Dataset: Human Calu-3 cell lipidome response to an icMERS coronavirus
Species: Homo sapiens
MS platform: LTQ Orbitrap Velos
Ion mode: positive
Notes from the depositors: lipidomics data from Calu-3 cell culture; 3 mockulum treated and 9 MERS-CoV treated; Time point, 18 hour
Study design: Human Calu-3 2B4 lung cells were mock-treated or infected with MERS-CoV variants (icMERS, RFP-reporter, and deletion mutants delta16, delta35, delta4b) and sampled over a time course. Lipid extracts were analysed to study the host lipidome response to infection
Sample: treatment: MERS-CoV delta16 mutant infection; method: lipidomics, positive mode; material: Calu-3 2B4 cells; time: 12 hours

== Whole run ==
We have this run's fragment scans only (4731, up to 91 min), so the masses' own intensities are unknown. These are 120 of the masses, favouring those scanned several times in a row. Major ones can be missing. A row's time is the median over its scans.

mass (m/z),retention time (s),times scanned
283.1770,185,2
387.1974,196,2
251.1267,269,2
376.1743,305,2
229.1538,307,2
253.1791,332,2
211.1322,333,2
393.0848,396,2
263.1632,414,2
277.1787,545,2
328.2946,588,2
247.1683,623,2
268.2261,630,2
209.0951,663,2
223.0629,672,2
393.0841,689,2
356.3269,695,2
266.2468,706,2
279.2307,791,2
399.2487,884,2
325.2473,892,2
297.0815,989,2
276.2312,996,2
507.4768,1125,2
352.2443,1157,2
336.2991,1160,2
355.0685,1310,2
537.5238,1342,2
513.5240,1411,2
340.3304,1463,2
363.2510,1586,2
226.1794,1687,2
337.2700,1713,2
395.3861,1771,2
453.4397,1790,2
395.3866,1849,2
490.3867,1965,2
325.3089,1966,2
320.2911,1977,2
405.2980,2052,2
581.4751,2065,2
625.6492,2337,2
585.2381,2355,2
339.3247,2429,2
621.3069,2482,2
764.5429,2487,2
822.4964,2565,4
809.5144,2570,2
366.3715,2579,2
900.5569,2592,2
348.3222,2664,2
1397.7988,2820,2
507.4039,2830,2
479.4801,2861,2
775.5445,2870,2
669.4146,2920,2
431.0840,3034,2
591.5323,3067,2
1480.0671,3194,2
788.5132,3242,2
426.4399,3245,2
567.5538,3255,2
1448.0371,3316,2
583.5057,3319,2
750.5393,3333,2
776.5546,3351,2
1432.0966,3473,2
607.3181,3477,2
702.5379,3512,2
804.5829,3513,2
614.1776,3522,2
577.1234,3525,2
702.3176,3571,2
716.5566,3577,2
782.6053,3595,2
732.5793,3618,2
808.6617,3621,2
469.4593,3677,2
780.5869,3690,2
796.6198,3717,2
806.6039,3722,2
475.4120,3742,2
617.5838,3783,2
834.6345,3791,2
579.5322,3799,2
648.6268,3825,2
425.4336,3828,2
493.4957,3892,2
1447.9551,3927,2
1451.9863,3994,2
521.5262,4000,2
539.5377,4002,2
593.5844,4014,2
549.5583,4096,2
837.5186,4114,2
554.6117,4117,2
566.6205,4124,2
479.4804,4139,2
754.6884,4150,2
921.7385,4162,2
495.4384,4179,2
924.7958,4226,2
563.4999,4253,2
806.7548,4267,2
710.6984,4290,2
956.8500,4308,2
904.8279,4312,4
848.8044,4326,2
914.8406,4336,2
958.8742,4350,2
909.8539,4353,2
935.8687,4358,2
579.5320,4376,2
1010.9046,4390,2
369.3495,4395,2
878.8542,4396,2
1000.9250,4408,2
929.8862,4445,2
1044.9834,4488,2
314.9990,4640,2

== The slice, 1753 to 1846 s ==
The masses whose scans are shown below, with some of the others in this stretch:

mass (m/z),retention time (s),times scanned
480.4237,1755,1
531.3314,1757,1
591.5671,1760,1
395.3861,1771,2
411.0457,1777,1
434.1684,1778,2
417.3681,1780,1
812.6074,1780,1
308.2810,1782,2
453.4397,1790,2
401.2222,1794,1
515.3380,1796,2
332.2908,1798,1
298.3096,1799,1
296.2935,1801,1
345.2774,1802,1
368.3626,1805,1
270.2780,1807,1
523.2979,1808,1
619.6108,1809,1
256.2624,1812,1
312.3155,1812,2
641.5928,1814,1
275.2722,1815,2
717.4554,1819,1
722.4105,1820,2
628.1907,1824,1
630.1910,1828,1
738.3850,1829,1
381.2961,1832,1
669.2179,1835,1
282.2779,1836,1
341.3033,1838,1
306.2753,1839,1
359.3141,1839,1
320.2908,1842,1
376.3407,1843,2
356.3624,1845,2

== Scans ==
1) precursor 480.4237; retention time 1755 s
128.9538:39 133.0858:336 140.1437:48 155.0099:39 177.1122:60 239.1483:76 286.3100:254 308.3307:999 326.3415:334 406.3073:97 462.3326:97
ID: Tentative composition C26H58NO6+.

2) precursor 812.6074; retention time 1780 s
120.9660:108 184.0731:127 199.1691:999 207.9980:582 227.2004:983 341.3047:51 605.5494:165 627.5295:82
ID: [M+NH4]+ of C42H82O13; probably CCCCCCCCCCCC(=O)OCCOCCOCCOCCOCCOCCOCCOCCOCCOCCOC(=O)CCCCCCCCC or a near isomer. (p = 0.76).
Annotated peaks: 199.1691 = C12H23O2+; 227.2004 = C14H27O2+; 341.3047 = C21H41O3+; 605.5494 = C39H73O4+

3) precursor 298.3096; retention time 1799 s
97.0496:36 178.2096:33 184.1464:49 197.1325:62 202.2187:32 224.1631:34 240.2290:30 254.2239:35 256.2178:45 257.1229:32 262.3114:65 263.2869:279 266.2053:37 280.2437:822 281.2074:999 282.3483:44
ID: Tentative composition C19H40NO+. Much of the strong signal is not assigned to this ion.

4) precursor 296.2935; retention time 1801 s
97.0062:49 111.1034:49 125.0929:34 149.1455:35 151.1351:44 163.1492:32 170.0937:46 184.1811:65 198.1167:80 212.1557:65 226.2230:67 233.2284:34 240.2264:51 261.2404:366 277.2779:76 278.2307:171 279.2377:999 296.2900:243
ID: Tentative composition C19H38NO+. This scan alone may not settle the call. Much of the strong signal is not assigned to this ion.

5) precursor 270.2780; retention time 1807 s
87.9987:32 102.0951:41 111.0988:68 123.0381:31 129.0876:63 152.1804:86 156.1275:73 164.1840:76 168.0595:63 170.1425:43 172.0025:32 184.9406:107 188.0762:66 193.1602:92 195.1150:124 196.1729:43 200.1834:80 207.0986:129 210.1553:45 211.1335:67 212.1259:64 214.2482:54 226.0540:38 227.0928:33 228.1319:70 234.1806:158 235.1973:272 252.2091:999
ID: Tentative composition C17H36NO+. Much of the strong signal is not assigned to this ion.

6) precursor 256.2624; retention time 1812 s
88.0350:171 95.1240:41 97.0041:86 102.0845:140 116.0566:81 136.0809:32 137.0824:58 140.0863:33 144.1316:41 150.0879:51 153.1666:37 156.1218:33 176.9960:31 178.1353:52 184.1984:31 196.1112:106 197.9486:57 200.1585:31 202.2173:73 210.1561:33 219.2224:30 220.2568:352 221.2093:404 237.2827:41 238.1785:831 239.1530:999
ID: Tentative composition C16H34NO+. Much of the strong signal is not assigned to this ion.

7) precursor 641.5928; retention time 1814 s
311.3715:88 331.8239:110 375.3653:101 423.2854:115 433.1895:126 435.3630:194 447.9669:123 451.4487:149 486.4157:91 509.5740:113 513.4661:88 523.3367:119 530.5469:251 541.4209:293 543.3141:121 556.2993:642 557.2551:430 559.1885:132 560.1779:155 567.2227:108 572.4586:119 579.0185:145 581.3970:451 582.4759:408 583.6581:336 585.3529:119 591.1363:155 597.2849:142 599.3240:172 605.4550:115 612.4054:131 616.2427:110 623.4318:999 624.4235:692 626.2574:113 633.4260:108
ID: Tentative composition C40H78N2NaO2+. Another ion of the same compound would help confirm this. Much of the strong signal is not assigned to this ion.

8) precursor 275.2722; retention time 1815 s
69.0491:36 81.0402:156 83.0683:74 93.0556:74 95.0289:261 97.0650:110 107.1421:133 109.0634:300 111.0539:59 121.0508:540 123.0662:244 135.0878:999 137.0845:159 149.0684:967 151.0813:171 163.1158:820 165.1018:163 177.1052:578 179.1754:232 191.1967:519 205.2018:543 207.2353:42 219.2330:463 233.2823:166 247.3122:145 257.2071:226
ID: Ion formula C20H35+; adduct and structure open. This scan alone may not settle the call. Much of the strong signal is not assigned to this ion.

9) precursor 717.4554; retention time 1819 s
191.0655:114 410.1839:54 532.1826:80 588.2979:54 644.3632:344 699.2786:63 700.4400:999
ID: Tentative composition C42H61N4O6+. This scan alone may not settle the call. Much of the strong signal is not assigned to this ion.

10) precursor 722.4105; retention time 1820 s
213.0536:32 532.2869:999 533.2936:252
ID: Tentative composition C42H57N3NaO6+. This scan alone may not settle the call.

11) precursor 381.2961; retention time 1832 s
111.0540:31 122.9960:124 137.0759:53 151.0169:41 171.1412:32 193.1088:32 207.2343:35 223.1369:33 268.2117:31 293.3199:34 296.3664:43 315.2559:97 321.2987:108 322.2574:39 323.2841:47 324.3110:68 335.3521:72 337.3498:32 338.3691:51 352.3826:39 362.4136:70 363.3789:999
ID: Tentative composition C21H42NaO4+. Another ion of the same compound would help confirm this.

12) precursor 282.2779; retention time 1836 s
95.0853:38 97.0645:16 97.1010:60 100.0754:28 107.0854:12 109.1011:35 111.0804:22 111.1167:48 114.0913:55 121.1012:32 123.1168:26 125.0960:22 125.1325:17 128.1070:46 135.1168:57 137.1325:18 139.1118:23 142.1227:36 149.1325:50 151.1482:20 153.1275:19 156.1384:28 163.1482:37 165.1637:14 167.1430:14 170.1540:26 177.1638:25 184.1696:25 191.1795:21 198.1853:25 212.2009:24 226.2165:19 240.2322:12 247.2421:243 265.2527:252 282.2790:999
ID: A weak lead: FA 18:1 amide, C18H35NO, [M+H]+. (p = 0.61).
Annotated peaks: 95.0853 = C7H11+; 97.0645 = C6H9O+; 97.1010 = C7H13+; 100.0754 = C5H10NO+; 107.0854 = C8H11+; 109.1011 = C8H13+; 111.0804 = C7H11O+; 111.1167 = C8H15+; 114.0913 = C6H12NO+; 121.1012 = C9H13+; 123.1168 = C9H15+; 125.0960 = C8H13O+; 125.1325 = C9H17+; 128.1070 = C7H14NO+; 135.1168 = C10H15+; 137.1325 = C10H17+; 139.1118 = C9H15O+; 142.1227 = C8H16NO+; 149.1325 = C11H17+; 151.1482 = C11H19+; 153.1275 = C10H17O+; 156.1384 = C9H18NO+; 165.1637 = C12H21+; 167.1430 = C11H19O+; 170.1540 = C10H20NO+; 184.1696 = C11H22NO+ (C7H14 lost); 198.1853 = C12H24NO+ (C6H12 lost); 212.2009 = C13H26NO+ (C5H10 lost); 226.2165 = C14H28NO+ (C4H8 lost); 240.2322 = C15H30NO+ (C3H6 lost); 247.2421 = C18H31+ (H2O + NH3 lost); 265.2527 = C18H33O+ (NH3 lost); 282.2790 = precursor

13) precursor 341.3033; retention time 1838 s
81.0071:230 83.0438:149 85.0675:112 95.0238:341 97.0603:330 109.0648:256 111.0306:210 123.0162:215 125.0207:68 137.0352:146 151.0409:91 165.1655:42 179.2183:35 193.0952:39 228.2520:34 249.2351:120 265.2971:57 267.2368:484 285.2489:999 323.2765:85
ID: Tentative composition C21H41O3+. This scan alone may not settle the call. Much of the strong signal is not assigned to this ion.

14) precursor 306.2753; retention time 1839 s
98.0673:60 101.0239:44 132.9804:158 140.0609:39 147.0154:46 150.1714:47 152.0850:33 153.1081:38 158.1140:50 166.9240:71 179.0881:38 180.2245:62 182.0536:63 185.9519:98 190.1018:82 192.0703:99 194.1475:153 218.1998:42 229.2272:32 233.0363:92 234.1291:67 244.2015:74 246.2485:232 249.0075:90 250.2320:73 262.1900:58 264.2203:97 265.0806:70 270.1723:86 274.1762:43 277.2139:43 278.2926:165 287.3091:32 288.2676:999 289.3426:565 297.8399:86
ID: Tentative composition C18H37NNaO+. Another ion of the same compound would help confirm this. Much of the strong signal is not assigned to this ion.

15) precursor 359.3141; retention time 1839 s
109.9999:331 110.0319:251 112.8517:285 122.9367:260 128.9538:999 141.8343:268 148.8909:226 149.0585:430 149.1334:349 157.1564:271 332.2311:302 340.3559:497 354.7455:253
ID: Tentative composition C21H43O4+. This scan alone may not settle the call.

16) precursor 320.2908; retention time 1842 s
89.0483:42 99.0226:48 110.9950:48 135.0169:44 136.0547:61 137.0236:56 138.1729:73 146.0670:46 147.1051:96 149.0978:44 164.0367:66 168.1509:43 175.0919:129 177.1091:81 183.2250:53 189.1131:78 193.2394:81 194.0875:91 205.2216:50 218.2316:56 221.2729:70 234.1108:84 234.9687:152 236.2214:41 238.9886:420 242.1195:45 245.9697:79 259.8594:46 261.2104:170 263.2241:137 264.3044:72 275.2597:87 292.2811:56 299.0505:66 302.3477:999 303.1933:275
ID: Tentative composition C19H39NNaO+. Another ion of the same compound would help confirm this. Much of the strong signal is not assigned to this ion.

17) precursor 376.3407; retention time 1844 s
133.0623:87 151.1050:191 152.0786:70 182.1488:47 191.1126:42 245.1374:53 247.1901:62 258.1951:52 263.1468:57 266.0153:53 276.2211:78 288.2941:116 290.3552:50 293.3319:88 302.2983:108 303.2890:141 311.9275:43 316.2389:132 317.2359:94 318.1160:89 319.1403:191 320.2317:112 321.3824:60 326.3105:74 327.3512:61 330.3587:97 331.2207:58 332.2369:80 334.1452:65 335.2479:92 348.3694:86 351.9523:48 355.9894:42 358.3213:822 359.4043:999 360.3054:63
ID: Tentative composition C21H46NO4+. Much of the strong signal is not assigned to this ion.

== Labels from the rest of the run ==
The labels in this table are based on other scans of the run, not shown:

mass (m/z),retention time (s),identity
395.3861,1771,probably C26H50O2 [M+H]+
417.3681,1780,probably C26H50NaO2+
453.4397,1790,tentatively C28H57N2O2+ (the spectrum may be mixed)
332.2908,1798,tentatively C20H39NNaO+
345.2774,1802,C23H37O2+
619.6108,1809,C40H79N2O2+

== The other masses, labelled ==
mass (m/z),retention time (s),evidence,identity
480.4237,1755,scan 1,tentatively C26H58NO6+
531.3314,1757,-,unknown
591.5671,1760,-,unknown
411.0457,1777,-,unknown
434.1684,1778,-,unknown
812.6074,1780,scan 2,"likely CCCCCCCCCCCC(=O)OCCOCCOCCOCCOCCOCCOCCOCCOCCOCCOC(=O)CCCCCCCCC or an isomer, C42H82O13 [M+NH4]+, usually a lab contaminant"
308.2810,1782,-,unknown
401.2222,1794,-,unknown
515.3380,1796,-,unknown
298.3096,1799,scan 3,tentatively C19H40NO+ (the spectrum may be mixed)
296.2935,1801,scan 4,tentatively C19H38NO+ (the spectrum may be mixed)
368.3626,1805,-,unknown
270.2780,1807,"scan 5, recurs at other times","tentatively C17H36NO+ (the spectrum may be mixed) (perhaps background, or a peak's tail)"
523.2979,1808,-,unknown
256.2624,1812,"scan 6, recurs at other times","tentatively C16H34NO+ (the spectrum may be mixed) (perhaps background, or a peak's tail)"
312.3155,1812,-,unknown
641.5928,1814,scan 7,tentatively C40H78N2NaO2+ (the spectrum may be mixed)
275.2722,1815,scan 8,probably C20H35+ (the spectrum may be mixed)
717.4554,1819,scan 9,tentatively C42H61N4O6+ (the spectrum may be mixed)
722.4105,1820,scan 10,tentatively C42H57N3NaO6+
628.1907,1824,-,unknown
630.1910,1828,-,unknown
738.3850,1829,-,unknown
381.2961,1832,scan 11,tentatively C21H42NaO4+
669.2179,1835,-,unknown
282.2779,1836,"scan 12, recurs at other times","tentatively FA 18:1 amide, C18H35NO [M+H]+, usually a lab contaminant (perhaps background, or a peak's tail)"
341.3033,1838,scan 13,tentatively C21H41O3+ (the spectrum may be mixed)
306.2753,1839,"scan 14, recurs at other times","tentatively C18H37NNaO+ (the spectrum may be mixed) (perhaps background, or a peak's tail)"
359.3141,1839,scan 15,tentatively C21H43O4+
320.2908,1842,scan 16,tentatively C19H39NNaO+ (the spectrum may be mixed)
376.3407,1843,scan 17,tentatively C21H46NO4+ (the spectrum may be mixed)
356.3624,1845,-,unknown